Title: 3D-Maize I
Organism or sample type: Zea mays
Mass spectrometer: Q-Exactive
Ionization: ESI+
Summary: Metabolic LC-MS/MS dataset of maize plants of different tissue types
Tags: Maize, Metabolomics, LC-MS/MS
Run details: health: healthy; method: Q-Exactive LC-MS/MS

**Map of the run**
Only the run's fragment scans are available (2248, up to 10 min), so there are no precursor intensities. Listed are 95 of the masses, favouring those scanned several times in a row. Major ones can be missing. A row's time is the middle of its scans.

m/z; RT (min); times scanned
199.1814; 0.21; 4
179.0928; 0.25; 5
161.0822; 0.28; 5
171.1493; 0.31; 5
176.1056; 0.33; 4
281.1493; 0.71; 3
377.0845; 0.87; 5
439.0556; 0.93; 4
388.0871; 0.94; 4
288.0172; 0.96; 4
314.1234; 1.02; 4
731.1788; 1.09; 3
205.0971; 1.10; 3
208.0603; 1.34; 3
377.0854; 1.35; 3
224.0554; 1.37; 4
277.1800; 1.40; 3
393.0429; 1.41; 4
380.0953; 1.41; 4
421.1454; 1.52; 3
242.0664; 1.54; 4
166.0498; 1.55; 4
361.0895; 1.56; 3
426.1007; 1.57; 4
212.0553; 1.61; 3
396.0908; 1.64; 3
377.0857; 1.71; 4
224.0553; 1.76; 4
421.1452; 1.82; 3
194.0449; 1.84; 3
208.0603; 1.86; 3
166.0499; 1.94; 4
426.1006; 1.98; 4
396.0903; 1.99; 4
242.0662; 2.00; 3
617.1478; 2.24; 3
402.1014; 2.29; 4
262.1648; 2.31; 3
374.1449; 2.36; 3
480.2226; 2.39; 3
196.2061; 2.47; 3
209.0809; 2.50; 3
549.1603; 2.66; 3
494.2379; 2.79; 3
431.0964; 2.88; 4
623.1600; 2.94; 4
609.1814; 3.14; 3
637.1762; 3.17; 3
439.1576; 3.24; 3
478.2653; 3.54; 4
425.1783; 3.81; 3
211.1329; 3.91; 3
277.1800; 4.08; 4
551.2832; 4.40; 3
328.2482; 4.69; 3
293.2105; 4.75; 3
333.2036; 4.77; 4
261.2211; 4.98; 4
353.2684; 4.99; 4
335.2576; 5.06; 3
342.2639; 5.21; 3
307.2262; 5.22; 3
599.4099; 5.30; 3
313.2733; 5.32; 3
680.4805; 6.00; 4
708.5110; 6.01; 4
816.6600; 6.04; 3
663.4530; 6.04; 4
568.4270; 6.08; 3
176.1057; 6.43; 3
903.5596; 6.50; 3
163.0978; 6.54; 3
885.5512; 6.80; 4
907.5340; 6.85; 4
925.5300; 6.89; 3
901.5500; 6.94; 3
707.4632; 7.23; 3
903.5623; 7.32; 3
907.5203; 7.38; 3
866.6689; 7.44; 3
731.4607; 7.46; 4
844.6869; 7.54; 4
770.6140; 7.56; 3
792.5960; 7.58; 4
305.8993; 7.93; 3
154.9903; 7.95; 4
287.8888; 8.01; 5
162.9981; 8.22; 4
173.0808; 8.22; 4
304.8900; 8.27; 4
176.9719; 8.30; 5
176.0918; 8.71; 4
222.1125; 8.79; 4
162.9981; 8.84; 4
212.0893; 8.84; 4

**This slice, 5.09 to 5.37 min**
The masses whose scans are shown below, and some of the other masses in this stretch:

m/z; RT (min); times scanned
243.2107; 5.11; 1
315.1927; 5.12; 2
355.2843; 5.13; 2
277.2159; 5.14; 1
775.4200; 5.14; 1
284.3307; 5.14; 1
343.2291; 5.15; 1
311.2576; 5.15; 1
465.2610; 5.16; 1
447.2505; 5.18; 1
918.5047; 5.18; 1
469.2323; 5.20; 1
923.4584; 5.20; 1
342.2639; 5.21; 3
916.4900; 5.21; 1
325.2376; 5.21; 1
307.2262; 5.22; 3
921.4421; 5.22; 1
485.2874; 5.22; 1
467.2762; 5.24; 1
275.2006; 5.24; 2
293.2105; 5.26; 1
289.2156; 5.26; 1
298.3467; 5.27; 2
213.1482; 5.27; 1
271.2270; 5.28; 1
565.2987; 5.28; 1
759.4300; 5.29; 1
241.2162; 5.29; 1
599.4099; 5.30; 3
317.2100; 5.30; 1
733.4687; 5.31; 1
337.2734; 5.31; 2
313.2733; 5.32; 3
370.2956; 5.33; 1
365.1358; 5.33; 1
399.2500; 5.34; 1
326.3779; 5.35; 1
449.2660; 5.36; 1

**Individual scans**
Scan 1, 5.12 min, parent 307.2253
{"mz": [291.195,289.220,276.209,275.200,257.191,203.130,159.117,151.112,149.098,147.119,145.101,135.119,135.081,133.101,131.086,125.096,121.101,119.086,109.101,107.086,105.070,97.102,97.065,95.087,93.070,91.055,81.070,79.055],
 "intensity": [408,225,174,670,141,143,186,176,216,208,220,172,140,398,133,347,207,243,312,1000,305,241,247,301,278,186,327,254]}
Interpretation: The ion is C19H31O3+.
Fragment ions:
- 79.055 C6H7+
- 81.070 C6H9+
- 91.055 C7H7+
- 93.070 C7H9+
- 97.065 C6H9O+
- 97.102 C7H13+
- 105.070 C8H9+
- 107.086 C8H11+
- 109.101 C8H13+
- 119.086 C9H11+
- 121.101 C9H13+
- 125.096 C8H13O+
- 131.086 C10H11+
- 133.101 C10H13+
- 135.081 C9H11O+
- 145.101 C11H13+
- 151.112 C10H15O+
- 159.117 C12H15+
- 257.191 C18H25O+
- 276.209 C18H28O2+•
- 291.195 C18H27O3+ (loss of CH4)

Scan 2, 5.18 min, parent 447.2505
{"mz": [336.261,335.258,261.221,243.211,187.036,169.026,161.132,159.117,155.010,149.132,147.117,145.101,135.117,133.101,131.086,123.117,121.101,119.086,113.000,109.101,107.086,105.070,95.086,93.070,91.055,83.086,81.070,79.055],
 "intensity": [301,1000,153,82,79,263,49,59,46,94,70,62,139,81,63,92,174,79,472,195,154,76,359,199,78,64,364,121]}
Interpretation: Likely formula C22H39O7P ([M+H]+, ion C22H40O7P+). Likely class: Glycerophospholipids.
Candidates for C22H39O7P [M+H]+, with the chance of each:
- 0.11 CCC=CCC=CCC=CCCCCCCCC(=O)OCC(O)COP(=O)(O)OC (in silico)
- 0.04 CCC=CCC=CCC=CCCCCCCCC(=O)OC(CO)COP(=O)(O)OC (in silico)
- 0.85 other
Fragment ions:
- 79.055 C6H7+
- 81.070 C6H9+
- 83.086 C6H11+
- 91.055 C7H7+
- 93.070 C7H9+
- 95.086 C7H11+
- 105.070 C8H9+
- 107.086 C8H11+
- 109.101 C8H13+
- 113.000 CH6O4P+
- 119.086 C9H11+
- 121.101 C9H13+
- 123.117 C9H15+
- 131.086 C10H11+
- 133.101 C10H13+
- 135.117 C10H15+
- 145.101 C11H13+
- 147.117 C11H15+
- 149.132 C11H17+
- 155.010 C3H8O5P+
- 159.117 C12H15+
- 161.132 C12H17+
- 169.026 C4H10O5P+
- 187.036 C4H12O6P+
- 243.211 C18H27+
- 261.221 C18H29O+

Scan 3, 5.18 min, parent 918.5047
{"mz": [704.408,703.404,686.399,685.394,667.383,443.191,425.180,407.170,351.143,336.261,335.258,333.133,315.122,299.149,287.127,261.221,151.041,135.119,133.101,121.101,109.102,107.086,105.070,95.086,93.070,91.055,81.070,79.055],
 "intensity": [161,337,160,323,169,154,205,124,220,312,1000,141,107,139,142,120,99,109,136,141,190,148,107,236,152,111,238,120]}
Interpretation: Likely formula C45H72O18 ([M+NH4]+, ion C45H76NO18+).
Fragment ions:
- 79.055 C6H7+
- 81.070 C6H9+
- 91.055 C7H7+
- 93.070 C7H9+
- 95.086 C7H11+
- 105.070 C8H9+
- 107.086 C8H11+
- 109.102 C8H13+
- 121.101 C9H13+
- 133.101 C10H13+
- 261.221 C18H29O+
- 299.149 C15H23O6+
- 333.133 C18H21O6+
- 335.258 C21H35O3+
- 407.170 C21H27O8+
- 425.180 C21H29O9+
- 443.191 C21H31O10+

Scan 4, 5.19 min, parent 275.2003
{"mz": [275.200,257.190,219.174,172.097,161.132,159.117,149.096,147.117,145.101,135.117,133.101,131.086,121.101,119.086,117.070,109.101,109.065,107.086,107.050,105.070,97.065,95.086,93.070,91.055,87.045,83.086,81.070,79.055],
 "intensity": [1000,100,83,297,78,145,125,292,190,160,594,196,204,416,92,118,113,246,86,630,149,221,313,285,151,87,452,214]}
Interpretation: The ion is C18H27O2+. Likely class: Fatty Acyls.
Fragment ions:
- 79.055 C6H7+
- 81.070 C6H9+
- 83.086 C6H11+
- 87.045 C4H7O2+
- 91.055 C7H7+
- 93.070 C7H9+
- 95.086 C7H11+
- 97.065 C6H9O+
- 105.070 C8H9+
- 107.050 C7H7O+
- 107.086 C8H11+
- 109.065 C7H9O+
- 109.101 C8H13+
- 117.070 C9H9+
- 119.086 C9H11+
- 121.101 C9H13+
- 131.086 C10H11+
- 133.101 C10H13+
- 135.117 C10H15+
- 145.101 C11H13+
- 147.117 C11H15+
- 149.096 C10H13O+
- 159.117 C12H15+
- 161.132 C12H17+
- 219.174 C15H23O+ (loss of C3H4O)
- 257.190 C18H25O+ (loss of H2O)
- 275.200 C18H27O2+ (precursor)

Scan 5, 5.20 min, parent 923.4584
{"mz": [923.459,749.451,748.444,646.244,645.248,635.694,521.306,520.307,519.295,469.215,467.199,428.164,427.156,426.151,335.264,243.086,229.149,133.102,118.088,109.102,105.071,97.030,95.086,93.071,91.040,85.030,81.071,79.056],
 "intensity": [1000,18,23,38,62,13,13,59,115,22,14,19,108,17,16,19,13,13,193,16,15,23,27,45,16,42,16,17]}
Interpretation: Appears at about the same time as scan 3, and the two masses fit one molecule, C45H72O18, as [M+NH4]+ there and [M+Na]+ here. The ion is then C45H72NaO18+.

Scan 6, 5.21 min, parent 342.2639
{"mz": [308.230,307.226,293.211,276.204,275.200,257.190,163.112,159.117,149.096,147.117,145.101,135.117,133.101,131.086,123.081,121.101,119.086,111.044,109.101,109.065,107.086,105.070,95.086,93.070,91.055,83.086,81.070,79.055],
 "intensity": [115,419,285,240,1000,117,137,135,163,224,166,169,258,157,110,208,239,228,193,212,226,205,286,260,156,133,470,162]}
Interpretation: Likely formula C19H32O4 ([M+NH4]+, ion C19H36NO4+).
Fragment ions:
- 79.055 C6H7+
- 81.070 C6H9+
- 83.086 C6H11+
- 91.055 C7H7+
- 93.070 C7H9+
- 95.086 C7H11+
- 105.070 C8H9+
- 107.086 C8H11+
- 109.065 C7H9O+
- 109.101 C8H13+
- 111.044 C6H7O2+
- 119.086 C9H11+
- 121.101 C9H13+
- 123.081 C8H11O+
- 131.086 C10H11+
- 133.101 C10H13+
- 135.117 C10H15+
- 145.101 C11H13+
- 147.117 C11H15+
- 149.096 C10H13O+
- 159.117 C12H15+
- 163.112 C11H15O+
- 275.200 C18H27O2+
- 307.226 C19H31O3+ (loss of H2O + NH3)

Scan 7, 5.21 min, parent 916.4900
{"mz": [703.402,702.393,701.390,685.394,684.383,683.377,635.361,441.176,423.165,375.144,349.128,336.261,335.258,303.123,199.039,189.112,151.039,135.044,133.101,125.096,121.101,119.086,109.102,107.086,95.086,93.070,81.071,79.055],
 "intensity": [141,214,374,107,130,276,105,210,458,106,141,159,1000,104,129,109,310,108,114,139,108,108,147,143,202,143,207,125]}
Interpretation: Ion formula probably C45H74NO18+.
Fragment ions:
- 79.055 C6H7+
- 81.071 C6H9+
- 93.070 C7H9+
- 95.086 C7H11+
- 107.086 C8H11+
- 109.102 C8H13+
- 119.086 C9H11+
- 121.101 C9H13+
- 125.096 C8H13O+
- 133.101 C10H13+
- 135.044 C8H7O2+
- 151.039 C8H7O3+
- 189.112 C9H17O4+
- 199.039 C12H7O3+
- 303.123 C17H19O5+
- 335.258 C21H35O3+
- 349.128 C18H21O7+
- 375.144 C20H23O7+
- 423.165 C21H27O9+
- 441.176 C21H29O10+
- 702.393 C31H60NO16+

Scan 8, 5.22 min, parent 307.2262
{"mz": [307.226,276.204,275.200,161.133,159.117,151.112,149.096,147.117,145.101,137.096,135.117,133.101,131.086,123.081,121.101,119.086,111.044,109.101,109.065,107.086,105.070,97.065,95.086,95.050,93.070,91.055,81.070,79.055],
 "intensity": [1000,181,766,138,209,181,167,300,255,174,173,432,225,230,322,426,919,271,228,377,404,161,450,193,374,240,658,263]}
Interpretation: Elutes with scan 6, and together they fit one molecule, C19H32O4, as [M+NH4]+ there and [M+H-H2O]+ here. That would make the ion C19H31O3+.
Fragment ions:
- 79.055 C6H7+
- 81.070 C6H9+
- 91.055 C7H7+
- 93.070 C7H9+
- 95.050 C6H7O+
- 95.086 C7H11+
- 97.065 C6H9O+
- 105.070 C8H9+
- 107.086 C8H11+
- 109.065 C7H9O+
- 109.101 C8H13+
- 111.044 C6H7O2+
- 119.086 C9H11+
- 121.101 C9H13+
- 123.081 C8H11O+
- 131.086 C10H11+
- 133.101 C10H13+
- 135.117 C10H15+
- 137.096 C9H13O+
- 145.101 C11H13+
- 147.117 C11H15+
- 149.096 C10H13O+
- 151.112 C10H15O+
- 159.117 C12H15+
- 161.133 C12H17+
- 275.200 C18H27O2+ (loss of CH4O)
- 307.226 C19H31O3+ (precursor)

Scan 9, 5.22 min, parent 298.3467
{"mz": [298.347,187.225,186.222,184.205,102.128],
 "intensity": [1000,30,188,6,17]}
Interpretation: The ion is C20H44N+. Likely class: Organonitrogen compounds.
Fragment ions:
- 102.128 C6H16N+
- 186.222 C12H28N+
- 298.347 C20H44N+ (precursor)

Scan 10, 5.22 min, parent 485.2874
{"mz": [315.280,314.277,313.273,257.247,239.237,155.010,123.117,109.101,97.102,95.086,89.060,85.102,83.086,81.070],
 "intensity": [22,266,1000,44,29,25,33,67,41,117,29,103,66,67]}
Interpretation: The ion is C22H46O9P+.

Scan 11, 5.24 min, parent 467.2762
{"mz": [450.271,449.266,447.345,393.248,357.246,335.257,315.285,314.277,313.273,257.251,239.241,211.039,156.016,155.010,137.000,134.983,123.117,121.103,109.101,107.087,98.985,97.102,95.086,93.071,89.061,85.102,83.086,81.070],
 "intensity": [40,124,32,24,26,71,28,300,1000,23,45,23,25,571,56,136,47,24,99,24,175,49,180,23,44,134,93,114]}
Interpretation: Ion formula probably C22H44O8P+.

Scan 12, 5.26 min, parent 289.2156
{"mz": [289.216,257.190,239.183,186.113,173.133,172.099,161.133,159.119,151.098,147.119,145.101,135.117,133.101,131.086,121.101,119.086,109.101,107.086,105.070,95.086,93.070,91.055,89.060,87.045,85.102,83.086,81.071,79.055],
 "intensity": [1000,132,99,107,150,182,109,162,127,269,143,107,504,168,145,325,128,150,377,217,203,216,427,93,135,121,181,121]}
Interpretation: The ion is C19H29O2+.
Fragment ions:
- 79.055 C6H7+
- 83.086 C6H11+
- 85.102 C6H13+
- 87.045 C4H7O2+
- 91.055 C7H7+
- 93.070 C7H9+
- 95.086 C7H11+
- 105.070 C8H9+
- 107.086 C8H11+
- 109.101 C8H13+
- 119.086 C9H11+
- 121.101 C9H13+
- 131.086 C10H11+
- 133.101 C10H13+
- 135.117 C10H15+
- 145.101 C11H13+
- 161.133 C12H17+
- 173.133 C13H17+
- 257.190 C18H25O+ (loss of CH4O)
- 289.216 C19H29O2+ (precursor)

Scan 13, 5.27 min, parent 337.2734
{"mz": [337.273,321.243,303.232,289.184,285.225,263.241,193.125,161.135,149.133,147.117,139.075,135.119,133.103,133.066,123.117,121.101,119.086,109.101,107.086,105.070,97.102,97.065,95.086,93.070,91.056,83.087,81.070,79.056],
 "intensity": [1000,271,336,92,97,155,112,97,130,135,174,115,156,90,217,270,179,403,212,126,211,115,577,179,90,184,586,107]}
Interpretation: Tentatively the lipid MG 18:2 (C21H38O4, [M+H-H2O]+).
Fragment ions:
- 81.070 C6H9+
- 93.070 C7H9+
- 95.086 C7H11+
- 97.065 C6H9O+
- 97.102 C7H13+
- 105.070 C8H9+
- 107.086 C8H11+
- 109.101 C8H13+
- 119.086 C9H11+
- 121.101 C9H13+
- 123.117 C9H15+
- 139.075 C8H11O2+
- 147.117 C11H15+
- 149.133 C11H17+
- 303.232 C20H31O2+
- 321.243 C20H33O3+ (loss of CH4)
- 337.273 C21H37O3+ (precursor)

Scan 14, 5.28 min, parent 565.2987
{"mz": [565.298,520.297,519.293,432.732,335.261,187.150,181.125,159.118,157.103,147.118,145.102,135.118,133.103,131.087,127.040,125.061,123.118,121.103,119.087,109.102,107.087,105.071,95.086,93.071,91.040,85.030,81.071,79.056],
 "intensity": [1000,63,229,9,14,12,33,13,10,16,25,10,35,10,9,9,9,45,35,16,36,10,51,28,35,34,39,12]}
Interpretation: By mass alone: 145.102 C11H13+, 95.086 C7H11+.

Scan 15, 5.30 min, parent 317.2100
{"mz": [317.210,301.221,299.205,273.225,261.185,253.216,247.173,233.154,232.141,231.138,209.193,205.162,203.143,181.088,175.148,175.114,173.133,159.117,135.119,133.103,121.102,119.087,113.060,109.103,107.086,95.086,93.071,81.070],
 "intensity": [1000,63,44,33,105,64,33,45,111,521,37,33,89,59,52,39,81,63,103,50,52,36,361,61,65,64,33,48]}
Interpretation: By mass alone: 173.133 C13H17+, 159.117 C12H15+, 121.102 C9H13+, 113.060 C6H9O2+, 107.086 C8H11+, 95.086 C7H11+, 81.070 C6H9+. Tentative formulas, best first: C20H29O3+ 0.20.

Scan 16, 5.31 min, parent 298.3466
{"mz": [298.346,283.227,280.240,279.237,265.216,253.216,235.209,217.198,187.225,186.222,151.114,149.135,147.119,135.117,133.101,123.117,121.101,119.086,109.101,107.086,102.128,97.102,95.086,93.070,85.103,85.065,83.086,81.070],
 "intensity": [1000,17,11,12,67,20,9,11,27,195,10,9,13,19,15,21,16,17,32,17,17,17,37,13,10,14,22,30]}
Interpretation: Ion formula probably C20H44N+.

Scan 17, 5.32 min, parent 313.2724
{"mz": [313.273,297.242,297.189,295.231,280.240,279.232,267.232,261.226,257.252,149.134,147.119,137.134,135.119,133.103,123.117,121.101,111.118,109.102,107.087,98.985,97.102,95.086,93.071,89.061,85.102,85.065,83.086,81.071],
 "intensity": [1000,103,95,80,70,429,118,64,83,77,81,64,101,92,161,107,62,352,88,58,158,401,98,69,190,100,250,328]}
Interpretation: The ion is C19H37O3+.
Fragment ions:
- 81.071 C6H9+
- 83.086 C6H11+
- 85.065 C5H9O+
- 85.102 C6H13+
- 95.086 C7H11+
- 97.102 C7H13+
- 109.102 C8H13+
- 121.101 C9H13+
- 123.117 C9H15+
- 267.232 C17H31O2+ (loss of C2H6O)
- 279.232 C18H31O2+
- 313.273 C19H37O3+ (precursor)

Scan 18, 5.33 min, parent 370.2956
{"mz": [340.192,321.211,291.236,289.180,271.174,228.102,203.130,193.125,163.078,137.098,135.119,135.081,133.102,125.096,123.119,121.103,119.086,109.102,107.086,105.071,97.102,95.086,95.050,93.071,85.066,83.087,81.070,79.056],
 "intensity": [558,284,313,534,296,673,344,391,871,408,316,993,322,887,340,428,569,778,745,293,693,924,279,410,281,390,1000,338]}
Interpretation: Ion formula probably C21H40NO4+.

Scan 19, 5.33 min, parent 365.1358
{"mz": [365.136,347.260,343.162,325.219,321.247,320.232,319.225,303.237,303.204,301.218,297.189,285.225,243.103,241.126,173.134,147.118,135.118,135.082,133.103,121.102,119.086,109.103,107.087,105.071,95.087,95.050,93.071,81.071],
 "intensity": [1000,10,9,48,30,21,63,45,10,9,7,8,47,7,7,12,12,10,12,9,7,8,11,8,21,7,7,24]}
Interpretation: Ion formula probably C20H22NaO5+. This scan alone may not settle the call.

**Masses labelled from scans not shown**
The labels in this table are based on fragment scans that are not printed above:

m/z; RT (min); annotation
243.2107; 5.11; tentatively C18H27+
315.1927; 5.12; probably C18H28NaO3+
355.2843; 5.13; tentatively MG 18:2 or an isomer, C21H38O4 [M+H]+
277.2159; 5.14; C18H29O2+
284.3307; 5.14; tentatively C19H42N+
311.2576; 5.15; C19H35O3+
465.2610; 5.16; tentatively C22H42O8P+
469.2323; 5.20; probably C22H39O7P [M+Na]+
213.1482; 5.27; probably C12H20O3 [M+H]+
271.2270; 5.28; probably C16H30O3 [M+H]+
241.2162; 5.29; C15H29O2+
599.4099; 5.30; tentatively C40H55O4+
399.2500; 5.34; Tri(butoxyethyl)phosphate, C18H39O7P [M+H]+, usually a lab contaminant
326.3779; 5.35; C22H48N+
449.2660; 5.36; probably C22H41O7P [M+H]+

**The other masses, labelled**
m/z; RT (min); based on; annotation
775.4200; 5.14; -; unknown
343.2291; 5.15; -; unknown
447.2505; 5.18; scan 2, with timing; probably [M+H]+ of the molecule that gives 469.2323 (C22H39O7P)
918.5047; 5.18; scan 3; probably C45H72O18 [M+NH4]+
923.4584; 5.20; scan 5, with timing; probably [M+Na]+ of the molecule that gives 918.5047 (C45H72O18)
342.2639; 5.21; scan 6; probably C19H32O4 [M+NH4]+
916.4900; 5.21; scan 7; tentatively C45H74NO18+
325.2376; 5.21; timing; probably [M+H]+ of the molecule that gives 342.2639 (C19H32O4)
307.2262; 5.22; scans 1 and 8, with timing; probably [M+H-H2O]+ of the molecule that gives 342.2639 (C19H32O4)
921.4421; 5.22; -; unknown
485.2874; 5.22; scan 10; probably C22H46O9P+
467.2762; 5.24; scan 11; tentatively C22H44O8P+
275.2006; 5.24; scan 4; C18H27O2+
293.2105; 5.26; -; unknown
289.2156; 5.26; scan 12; C19H29O2+
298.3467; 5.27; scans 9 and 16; C20H44N+
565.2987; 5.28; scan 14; unknown
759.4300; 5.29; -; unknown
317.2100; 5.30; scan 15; unknown
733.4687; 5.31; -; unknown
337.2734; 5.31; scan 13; tentatively MG 18:2, C21H38O4 [M+H-H2O]+
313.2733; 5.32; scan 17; C19H37O3+
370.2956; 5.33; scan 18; tentatively C21H40NO4+
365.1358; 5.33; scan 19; tentatively C20H22NaO5+

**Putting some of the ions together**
- At 5.18 min, 2 masses probably come from one molecule, C45H72O18: 918.5047 [M+NH4]+ and 923.4584 [M+Na]+.
- At 5.20 min, 2 masses probably come from one molecule, C22H39O7P: 469.2323 [M+Na]+ and 447.2505 [M+H]+.
- At 5.21 min, 3 masses probably come from one molecule, C19H32O4: 342.2639 [M+NH4]+, 325.2376 [M+H]+ and 307.2262 [M+H-H2O]+.